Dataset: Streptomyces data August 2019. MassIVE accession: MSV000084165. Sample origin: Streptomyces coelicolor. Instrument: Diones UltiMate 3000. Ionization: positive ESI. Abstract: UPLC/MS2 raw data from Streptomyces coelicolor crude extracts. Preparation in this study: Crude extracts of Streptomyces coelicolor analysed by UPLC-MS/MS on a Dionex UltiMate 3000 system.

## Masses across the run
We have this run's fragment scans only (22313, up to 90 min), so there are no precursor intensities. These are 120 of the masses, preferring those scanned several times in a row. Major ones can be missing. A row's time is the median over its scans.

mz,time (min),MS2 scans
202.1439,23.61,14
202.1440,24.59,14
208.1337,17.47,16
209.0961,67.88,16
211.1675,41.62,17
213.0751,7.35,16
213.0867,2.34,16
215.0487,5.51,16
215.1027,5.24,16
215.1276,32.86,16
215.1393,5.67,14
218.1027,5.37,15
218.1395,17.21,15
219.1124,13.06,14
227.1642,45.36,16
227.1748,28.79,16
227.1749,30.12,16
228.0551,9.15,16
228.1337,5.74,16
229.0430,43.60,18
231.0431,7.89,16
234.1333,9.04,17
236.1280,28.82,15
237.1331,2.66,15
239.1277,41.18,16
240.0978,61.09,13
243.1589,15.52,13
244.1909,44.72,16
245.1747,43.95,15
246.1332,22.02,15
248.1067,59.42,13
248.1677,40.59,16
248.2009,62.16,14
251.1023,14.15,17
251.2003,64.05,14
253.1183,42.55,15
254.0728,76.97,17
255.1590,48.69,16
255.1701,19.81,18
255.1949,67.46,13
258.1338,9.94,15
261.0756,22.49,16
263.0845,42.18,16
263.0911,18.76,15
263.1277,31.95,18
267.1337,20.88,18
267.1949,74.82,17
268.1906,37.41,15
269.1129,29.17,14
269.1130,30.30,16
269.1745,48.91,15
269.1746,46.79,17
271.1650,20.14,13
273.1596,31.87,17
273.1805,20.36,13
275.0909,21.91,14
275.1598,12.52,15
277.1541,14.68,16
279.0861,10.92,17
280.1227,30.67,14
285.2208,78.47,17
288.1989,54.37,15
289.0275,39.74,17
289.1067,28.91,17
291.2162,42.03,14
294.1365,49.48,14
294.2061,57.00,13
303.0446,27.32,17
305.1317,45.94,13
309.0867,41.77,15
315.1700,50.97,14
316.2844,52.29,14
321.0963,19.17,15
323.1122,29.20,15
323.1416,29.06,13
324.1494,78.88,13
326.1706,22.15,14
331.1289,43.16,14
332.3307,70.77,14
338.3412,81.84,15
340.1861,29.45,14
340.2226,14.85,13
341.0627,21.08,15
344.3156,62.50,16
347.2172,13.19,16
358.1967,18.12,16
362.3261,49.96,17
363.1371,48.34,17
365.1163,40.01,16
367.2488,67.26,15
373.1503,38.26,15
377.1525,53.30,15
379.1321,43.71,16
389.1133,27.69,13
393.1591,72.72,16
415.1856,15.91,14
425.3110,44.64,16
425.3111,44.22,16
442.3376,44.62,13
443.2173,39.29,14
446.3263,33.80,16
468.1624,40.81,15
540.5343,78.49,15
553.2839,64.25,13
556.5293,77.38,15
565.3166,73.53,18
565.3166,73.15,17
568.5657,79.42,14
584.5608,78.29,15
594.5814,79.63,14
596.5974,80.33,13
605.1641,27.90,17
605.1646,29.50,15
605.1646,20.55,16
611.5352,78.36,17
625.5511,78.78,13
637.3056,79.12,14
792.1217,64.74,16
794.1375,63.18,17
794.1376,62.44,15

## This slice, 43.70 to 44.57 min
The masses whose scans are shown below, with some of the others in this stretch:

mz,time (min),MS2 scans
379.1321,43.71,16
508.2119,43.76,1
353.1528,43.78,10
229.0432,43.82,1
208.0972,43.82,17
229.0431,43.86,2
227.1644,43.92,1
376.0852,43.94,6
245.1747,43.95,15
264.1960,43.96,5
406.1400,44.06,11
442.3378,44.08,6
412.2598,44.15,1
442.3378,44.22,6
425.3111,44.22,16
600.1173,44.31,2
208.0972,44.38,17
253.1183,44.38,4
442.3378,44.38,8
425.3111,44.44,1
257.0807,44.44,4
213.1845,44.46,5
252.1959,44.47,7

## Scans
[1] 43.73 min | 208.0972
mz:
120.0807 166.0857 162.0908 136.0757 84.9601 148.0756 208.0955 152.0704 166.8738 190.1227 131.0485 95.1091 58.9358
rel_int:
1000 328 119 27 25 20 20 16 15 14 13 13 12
Assigned product ions: 166.0857 C9H12NO2+, 162.0908 C10H12NO+, 120.0807 C8H10N+. C11H13NO3, seen as [M+H]+. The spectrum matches N-acetylphenylalanine, CC(=O)NC(Cc1ccccc1)C(=O)O (MSI level 2).

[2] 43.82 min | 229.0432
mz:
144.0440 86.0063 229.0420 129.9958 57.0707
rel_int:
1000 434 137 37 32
Assigned ions: 144.0440 C9H6NO+, 86.0063 C3H4NS+. C12H9N2OS+; most likely C12H8N2OS as [M+H]+. No structure assigned.
Structure candidates for C12H8N2OS [M+H]+, most likely first:
Indothiazinone, O=C(c1nccs1)c1c[nH]c2ccccc12, p=41%
2-(1-benzofuran-3-yl)-1H-pyrimidine-6-thione, S=c1ccnc(-c2coc3ccccc23)[nH]1, p=13%
something else, p=46%

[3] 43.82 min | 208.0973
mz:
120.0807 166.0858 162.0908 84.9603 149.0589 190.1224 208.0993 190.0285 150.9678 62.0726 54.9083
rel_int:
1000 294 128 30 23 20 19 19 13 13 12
Fragments: 166.0858 C9H12NO2+, 162.0908 C10H12NO+, 149.0589 C9H9O2+, 120.0807 C8H10N+. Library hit: N-acetylphenylalanine; C11H13NO3; [M+H]+; CC(=O)NC(Cc1ccccc1)C(=O)O. Compound class: Carboxylic acids and derivatives.

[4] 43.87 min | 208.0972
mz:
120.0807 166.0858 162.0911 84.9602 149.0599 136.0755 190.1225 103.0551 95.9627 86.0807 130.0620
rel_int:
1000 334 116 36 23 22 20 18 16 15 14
Peaks explained: 166.0858 C9H12NO2+, 120.0807 C8H10N+. C11H13NO3, seen as [M+H]+. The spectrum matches N-acetylphenylalanine, CC(=O)NC(Cc1ccccc1)C(=O)O (MSI level 2). Class: Carboxylic acids and derivatives.

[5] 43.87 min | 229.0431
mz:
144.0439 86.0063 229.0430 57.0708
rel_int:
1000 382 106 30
Fragment formulas: 144.0439 C9H6NO+, 86.0063 C3H4NS+. C12H9N2OS+; most likely C12H8N2OS as [M+H]+. No structure assigned.
Structure candidates for C12H8N2OS [M+H]+, most likely first:
Indothiazinone, O=C(c1nccs1)c1c[nH]c2ccccc12, p=41%
2-(1-benzofuran-3-yl)-1H-pyrimidine-6-thione, S=c1ccnc(-c2coc3ccccc23)[nH]1, p=13%
something else, p=46%

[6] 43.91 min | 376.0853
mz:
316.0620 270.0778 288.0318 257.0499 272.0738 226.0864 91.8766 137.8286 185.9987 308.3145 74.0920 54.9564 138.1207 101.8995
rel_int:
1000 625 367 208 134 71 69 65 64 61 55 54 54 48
Fragments: 316.0620 C16H14NO4S+, 288.0318 C14H10NO4S+, 272.0738 C15H14NO2S+, 226.0864 C14H12NO2+. C18H18NO6S+; most likely C18H17NO6S as [M+H]+. No structure assigned.

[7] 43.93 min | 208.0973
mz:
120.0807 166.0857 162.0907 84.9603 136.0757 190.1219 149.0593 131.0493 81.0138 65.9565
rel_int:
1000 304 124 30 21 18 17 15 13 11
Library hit: N-acetylphenylalanine; C11H13NO3; [M+H]+; CC(=O)NC(Cc1ccccc1)C(=O)O.

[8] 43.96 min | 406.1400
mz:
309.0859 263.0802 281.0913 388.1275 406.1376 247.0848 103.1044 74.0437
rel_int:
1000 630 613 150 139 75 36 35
Fragment formulas: 388.1275 C22H18N3O4+, 309.0859 C17H13N2O4+, 281.0913 C16H13N2O3+, 263.0802 C16H11N2O2+, 247.0848 C16H11N2O+. C22H20N3O5+; most likely C22H19N3O5 as [M+H]+. No structure assigned.
Structure candidates for C22H19N3O5 [M+H]+, most likely first:
O=C(O)C1CCCN1C(=O)c1cc2c([nH]c3ccccc32)c(-c2ccc(CO)o2)n1 (in silico), p=21%
something else, p=79%

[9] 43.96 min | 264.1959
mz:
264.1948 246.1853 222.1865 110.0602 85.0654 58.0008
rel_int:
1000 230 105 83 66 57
Assigned ions: 246.1853 C16H24NO+, 110.0602 C6H8NO+. C16H26NO2+; most likely C16H25NO2 as [M+H]+. No structure assigned.
Structure candidates for C16H25NO2 [M+H]+, most likely first:
Fawcettimine, CC1CC2CC(=O)C3CCCN4CCCC23C4(O)C1, p=37%
Lycodoline, CC1CC2CC(=O)C3CCCN4CCCC2(O)C34C1, p=12%
6alpha-Hydroxylycopodine, CC1CC2C(O)C(=O)C3CCCN4CCCC2C34C1, p=7%
something else, p=44%

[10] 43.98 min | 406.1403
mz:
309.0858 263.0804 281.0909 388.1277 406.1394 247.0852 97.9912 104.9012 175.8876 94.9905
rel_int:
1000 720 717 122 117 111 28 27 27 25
Peaks explained: 309.0858 C17H13N2O4+, 281.0909 C16H13N2O3+, 263.0804 C16H11N2O2+. C22H20N3O5+; most likely C22H19N3O5 as [M+H]+. No structure assigned.
Structure candidates for C22H19N3O5 [M+H]+, most likely first:
O=C(O)C1CCCN1C(=O)c1cc2c([nH]c3ccccc32)c(-c2ccc(CO)o2)n1 (in silico), p=21%
something else, p=79%

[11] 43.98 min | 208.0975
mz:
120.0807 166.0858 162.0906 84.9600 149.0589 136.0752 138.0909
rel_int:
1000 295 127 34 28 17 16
Neutral losses: C2H2O (ketene) to 166.0858. Diagnostic: 120.0807 phenylalanine immonium. Putatively N-acetylphenylalanine (C11H13NO3, [M+H]+): CC(=O)NC(Cc1ccccc1)C(=O)O. Belongs to Carboxylic acids and derivatives.

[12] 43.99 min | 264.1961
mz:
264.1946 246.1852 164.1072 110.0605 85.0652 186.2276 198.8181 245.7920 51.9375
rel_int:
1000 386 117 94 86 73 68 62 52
Fragments: 246.1852 C16H24NO+, 164.1072 C10H14NO+, 110.0605 C6H8NO+, 85.0652 C5H9O+. C16H26NO2+; most likely C16H25NO2 as [M+H]+. No structure assigned.
Structure candidates for C16H25NO2 [M+H]+, most likely first:
Fawcettimine, CC1CC2CC(=O)C3CCCN4CCCC23C4(O)C1, p=27%
Lycodoline, CC1CC2CC(=O)C3CCCN4CCCC2(O)C34C1, p=13%
Annofoline, CC1CC23C4CCCN2CCCC3C(CC4O)C1=O, p=5%
something else, p=55%

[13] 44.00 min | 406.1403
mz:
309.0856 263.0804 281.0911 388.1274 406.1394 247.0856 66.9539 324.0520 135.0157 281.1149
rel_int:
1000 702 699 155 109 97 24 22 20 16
Fragments: 388.1274 C22H18N3O4+, 309.0856 C17H13N2O4+, 281.0911 C16H13N2O3+, 263.0804 C16H11N2O2+, 247.0856 C16H11N2O+. C22H20N3O5+; most likely C22H19N3O5 as [M+H]+. No structure assigned.
Structure candidates for C22H19N3O5 [M+H]+, most likely first:
O=C(O)C1CCCN1C(=O)c1cc2c([nH]c3ccccc32)c(-c2ccc(CO)o2)n1 (in silico), p=21%
something else, p=79%

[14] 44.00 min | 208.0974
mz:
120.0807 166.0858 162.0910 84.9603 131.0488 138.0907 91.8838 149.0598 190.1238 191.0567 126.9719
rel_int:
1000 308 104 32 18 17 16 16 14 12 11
Losses: C2H2O (ketene) to 166.0858, CH2O2 (formic acid (or H2O + CO)) to 162.0910. Characteristic ions: 120.0807 phenylalanine immonium. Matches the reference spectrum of N-acetylphenylalanine. Formula C11H13NO3, ion [M+H]+, structure CC(=O)NC(Cc1ccccc1)C(=O)O.

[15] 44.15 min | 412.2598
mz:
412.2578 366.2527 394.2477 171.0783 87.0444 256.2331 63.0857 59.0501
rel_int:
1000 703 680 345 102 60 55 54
Formula candidates: C24H34N3O3+ 0.89; C22H39NO4P+ 0.09. If right, neutral C24H33N3O3, [M+H]+. If C24H34N3O3+: fragment formulas: 394.2477 C24H32N3O2+, 366.2527 C23H32N3O+, 87.0444 C4H7O2+. Mass differences fit H2O to 394.2477, CH2O2 to 366.2527.

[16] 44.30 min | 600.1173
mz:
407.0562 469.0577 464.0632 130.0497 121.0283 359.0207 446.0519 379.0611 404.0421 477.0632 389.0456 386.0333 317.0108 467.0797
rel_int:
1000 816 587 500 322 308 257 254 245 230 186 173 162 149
By mass alone: 130.0497 C5H8NO3+.

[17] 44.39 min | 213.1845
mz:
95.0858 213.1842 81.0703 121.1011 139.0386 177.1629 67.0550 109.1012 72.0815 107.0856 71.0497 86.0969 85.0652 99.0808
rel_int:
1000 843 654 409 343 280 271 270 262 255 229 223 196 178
Mass differences fit 2 H2O to 177.1629. By mass alone: 109.1012 C8H13+, 95.0858 C7H11+, 81.0703 C6H9+, 71.0497 C4H7O+, 67.0550 C5H7+.

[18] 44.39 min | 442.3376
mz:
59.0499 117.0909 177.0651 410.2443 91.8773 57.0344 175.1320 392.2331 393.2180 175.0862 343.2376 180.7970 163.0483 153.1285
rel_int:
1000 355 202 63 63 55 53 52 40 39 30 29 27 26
[M+NH4]+ of C21H44O8, probably PPG (7), CC(O)COC(C)COC(C)COC(C)COC(C)COC(C)COC(C)CO. A better scan would help confirm this.
Structure candidates for C21H44O8 [M+NH4]+, most likely first:
PPG (7), CC(O)COC(C)COC(C)COC(C)COC(C)COC(C)COC(C)CO, p=81%
something else, p=19%

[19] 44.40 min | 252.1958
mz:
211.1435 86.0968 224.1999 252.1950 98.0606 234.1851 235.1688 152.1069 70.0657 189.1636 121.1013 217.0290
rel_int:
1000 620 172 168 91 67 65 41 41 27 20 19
Fragment formulas: 224.1999 C14H26NO+, 86.0968 C5H12N+. Tentative composition C15H26NO2+. Some main peaks are unassigned, so the spectrum may be mixed.

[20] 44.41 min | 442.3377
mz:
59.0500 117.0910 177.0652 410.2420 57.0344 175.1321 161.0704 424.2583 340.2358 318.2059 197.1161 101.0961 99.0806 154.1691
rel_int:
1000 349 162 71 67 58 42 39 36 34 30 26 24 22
Peaks explained: 175.1321 C9H19O3+, 117.0910 C6H13O2+, 59.0500 C3H7O+, 57.0344 C3H5O+. [M+NH4]+ of C21H44O8, probably PPG (7), CC(O)COC(C)COC(C)COC(C)COC(C)COC(C)COC(C)CO.
Structure candidates for C21H44O8 [M+NH4]+, most likely first:
PPG (7), CC(O)COC(C)COC(C)COC(C)COC(C)COC(C)COC(C)CO, p=85%
something else, p=15%

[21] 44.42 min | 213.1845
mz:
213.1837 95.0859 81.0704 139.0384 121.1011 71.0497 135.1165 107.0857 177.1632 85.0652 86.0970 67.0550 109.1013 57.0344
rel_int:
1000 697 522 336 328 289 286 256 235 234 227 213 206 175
Mass differences fit 2 H2O to 177.1632. By mass alone: 95.0859 C7H11+, 85.0652 C5H9O+, 81.0704 C6H9+, 71.0497 C4H7O+, 67.0550 C5H7+.

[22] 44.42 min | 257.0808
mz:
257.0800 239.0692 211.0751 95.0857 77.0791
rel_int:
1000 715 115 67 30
Fragments: 239.0692 C15H11O3+, 211.0751 C14H11O2+. C15H13O4+; most likely C15H12O4 as [M+H]+. No structure assigned.
Structure candidates for C15H12O4 [M+H]+, most likely first:
Hydrangenol, O=C1OC(c2ccc(O)cc2)Cc2cccc(O)c21, p=15%
something else, p=85%

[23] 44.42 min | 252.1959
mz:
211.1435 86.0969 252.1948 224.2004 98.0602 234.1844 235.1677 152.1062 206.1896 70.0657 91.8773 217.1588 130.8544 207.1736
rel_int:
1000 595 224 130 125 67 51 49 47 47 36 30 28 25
Peaks explained: 224.2004 C14H26NO+, 86.0969 C5H12N+. Tentative composition C15H26NO2+.

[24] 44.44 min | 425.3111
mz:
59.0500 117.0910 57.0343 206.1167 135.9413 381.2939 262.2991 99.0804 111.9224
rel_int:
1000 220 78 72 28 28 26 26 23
Elutes with scan 18, and together they fit one molecule, C21H44O8, as [M+NH4]+ there and [M+H]+ here. PPG (7), CC(O)COC(C)COC(C)COC(C)COC(C)COC(C)COC(C)CO; C21H44O8, [M+H]+. No standard was run.
Structure candidates for C21H44O8 [M+H]+, most likely first:
PPG (7), CC(O)COC(C)COC(C)COC(C)COC(C)COC(C)COC(C)CO, p=96%
something else, p=4%

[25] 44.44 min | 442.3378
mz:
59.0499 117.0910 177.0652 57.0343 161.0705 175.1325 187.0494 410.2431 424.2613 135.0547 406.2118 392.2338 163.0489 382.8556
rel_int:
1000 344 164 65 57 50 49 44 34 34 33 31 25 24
[M+NH4]+ of C21H44O8, probably PPG (7), CC(O)COC(C)COC(C)COC(C)COC(C)COC(C)COC(C)CO. A better scan would help confirm this.
Structure candidates for C21H44O8 [M+NH4]+, most likely first:
PPG (7), CC(O)COC(C)COC(C)COC(C)COC(C)COC(C)COC(C)CO, p=81%
something else, p=19%

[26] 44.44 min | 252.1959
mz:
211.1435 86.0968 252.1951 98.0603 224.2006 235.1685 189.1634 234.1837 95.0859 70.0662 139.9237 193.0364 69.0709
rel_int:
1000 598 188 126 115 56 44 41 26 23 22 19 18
Ion formula C15H26NO2+; adduct and structure open.

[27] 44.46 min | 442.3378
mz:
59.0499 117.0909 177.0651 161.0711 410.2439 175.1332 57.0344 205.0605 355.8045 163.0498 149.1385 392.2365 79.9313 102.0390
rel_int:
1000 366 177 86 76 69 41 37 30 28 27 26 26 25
[M+NH4]+ of C21H44O8, probably PPG (7), CC(O)COC(C)COC(C)COC(C)COC(C)COC(C)COC(C)CO. Class: Organooxygen compounds. A better scan would help confirm this.
Structure candidates for C21H44O8 [M+NH4]+, most likely first:
PPG (7), CC(O)COC(C)COC(C)COC(C)COC(C)COC(C)COC(C)CO, p=81%
something else, p=19%

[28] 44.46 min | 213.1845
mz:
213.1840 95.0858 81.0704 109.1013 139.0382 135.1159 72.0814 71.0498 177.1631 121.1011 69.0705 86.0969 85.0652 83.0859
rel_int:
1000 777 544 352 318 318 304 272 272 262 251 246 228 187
Mass differences fit 2 H2O to 177.1631. By mass alone: 109.1013 C8H13+, 95.0858 C7H11+, 81.0704 C6H9+, 71.0498 C4H7O+, 69.0705 C5H9+.

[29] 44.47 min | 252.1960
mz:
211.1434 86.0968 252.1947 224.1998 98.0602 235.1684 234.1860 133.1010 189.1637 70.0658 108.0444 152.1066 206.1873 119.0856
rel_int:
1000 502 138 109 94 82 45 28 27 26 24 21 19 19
Assigned ions: 224.1998 C14H26NO+, 86.0968 C5H12N+. Ion formula C15H26NO2+; adduct and structure open. Some main peaks are unassigned, so the spectrum may be mixed.

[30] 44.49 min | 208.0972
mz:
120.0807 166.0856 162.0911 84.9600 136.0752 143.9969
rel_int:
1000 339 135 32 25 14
Fragments: 166.0856 C9H12NO2+, 162.0911 C10H12NO+, 120.0807 C8H10N+. Tentatively N-acetylphenylalanine, CC(=O)NC(Cc1ccccc1)C(=O)O (C11H13NO3, [M+H]+). Class: Carboxylic acids and derivatives.
Structure candidates for C11H13NO3 [M+H]+, most likely first:
N-acetylphenylalanine, CC(=O)NC(Cc1ccccc1)C(=O)O, p=61%
something else, p=39%

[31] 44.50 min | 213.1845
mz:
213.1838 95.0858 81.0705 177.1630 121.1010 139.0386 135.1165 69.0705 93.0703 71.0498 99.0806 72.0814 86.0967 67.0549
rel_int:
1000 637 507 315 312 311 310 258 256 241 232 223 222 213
Mass differences fit 2 H2O to 177.1630. By mass alone: 99.0806 C6H11O+, 95.0858 C7H11+, 81.0705 C6H9+, 71.0498 C4H7O+, 69.0705 C5H9+.

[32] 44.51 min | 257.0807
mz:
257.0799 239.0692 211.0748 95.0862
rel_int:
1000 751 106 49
Assigned product ions: 239.0692 C15H11O3+, 211.0748 C14H11O2+. C15H13O4+; most likely C15H12O4 as [M+H]+. No structure assigned.
Structure candidates for C15H12O4 [M+H]+, most likely first:
Hydrangenol, O=C1OC(c2ccc(O)cc2)Cc2cccc(O)c21, p=15%
something else, p=85%

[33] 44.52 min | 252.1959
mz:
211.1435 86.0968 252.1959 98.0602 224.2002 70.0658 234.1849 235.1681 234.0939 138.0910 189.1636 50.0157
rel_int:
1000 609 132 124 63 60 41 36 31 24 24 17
Assigned ions: 224.2002 C14H26NO+, 98.0602 C5H8NO+, 86.0968 C5H12N+, 70.0658 C4H8N+. Ion formula C15H26NO2+; adduct and structure open. Some main peaks are unassigned, so the spectrum may be mixed.

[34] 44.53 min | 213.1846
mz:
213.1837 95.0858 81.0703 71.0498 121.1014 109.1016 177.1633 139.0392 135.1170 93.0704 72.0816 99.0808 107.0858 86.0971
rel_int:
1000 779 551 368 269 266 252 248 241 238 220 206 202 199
Mass differences fit 2 H2O to 177.1633. By mass alone: 109.1016 C8H13+, 99.0808 C6H11O+, 95.0858 C7H11+, 81.0703 C6H9+, 71.0498 C4H7O+.

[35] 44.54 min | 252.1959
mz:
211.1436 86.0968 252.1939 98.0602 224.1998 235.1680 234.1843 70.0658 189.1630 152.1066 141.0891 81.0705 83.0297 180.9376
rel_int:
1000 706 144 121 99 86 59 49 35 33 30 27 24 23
Fragment formulas: 98.0602 C5H8NO+, 86.0968 C5H12N+. Ion formula C15H26NO2+; adduct and structure open. Some main peaks are unassigned, so the spectrum may be mixed.

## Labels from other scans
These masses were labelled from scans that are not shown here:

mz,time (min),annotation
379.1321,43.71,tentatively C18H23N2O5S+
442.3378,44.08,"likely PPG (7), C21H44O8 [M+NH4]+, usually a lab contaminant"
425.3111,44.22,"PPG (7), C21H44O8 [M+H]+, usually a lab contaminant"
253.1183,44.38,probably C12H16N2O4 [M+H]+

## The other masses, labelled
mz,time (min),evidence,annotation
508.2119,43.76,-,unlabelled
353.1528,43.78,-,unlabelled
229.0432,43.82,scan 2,probably C12H8N2OS [M+H]+
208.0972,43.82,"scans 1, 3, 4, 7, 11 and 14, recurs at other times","putatively N-acetylphenylalanine, C11H13NO3 [M+H]+ (perhaps background, or a peak's tail)"
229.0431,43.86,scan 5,probably C12H8N2OS [M+H]+
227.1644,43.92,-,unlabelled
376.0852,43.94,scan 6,probably C18H17NO6S [M+H]+
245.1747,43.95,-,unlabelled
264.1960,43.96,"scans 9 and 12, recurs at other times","probably C16H25NO2 [M+H]+ (perhaps background, or a peak's tail)"
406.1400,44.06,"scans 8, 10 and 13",probably C22H19N3O5 [M+H]+
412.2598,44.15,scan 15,unlabelled
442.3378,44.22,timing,"probably [M+NH4]+ of the molecule that gives 425.3111 (PPG (7)), usually a lab contaminant"
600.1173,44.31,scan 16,unlabelled
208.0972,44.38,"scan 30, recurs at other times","tentatively N-acetylphenylalanine, C11H13NO3 [M+H]+ (perhaps background, or a peak's tail)"
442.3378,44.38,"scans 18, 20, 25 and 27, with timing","probably [M+NH4]+ of the molecule that gives 425.3111 (PPG (7)), usually a lab contaminant"
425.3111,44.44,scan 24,"PPG (7), C21H44O8 [M+H]+, usually a lab contaminant"
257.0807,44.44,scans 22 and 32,probably C15H12O4 [M+H]+
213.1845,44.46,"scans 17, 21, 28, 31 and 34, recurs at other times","unlabelled (perhaps background, or a peak's tail)"
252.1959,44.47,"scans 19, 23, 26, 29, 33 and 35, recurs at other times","tentatively C15H26NO2+ (the spectrum may be mixed) (perhaps background, or a peak's tail)"

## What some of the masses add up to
- At 44.22 min, 2 masses probably come from one molecule, PPG (7) (C21H44O8), usually a lab contaminant: 425.3111 [M+H]+ and 442.3378 [M+NH4]+.
- At 44.44 min, 2 masses probably come from one molecule, PPG (7) (C21H44O8), usually a lab contaminant: 425.3111 [M+H]+ and 442.3378 [M+NH4]+.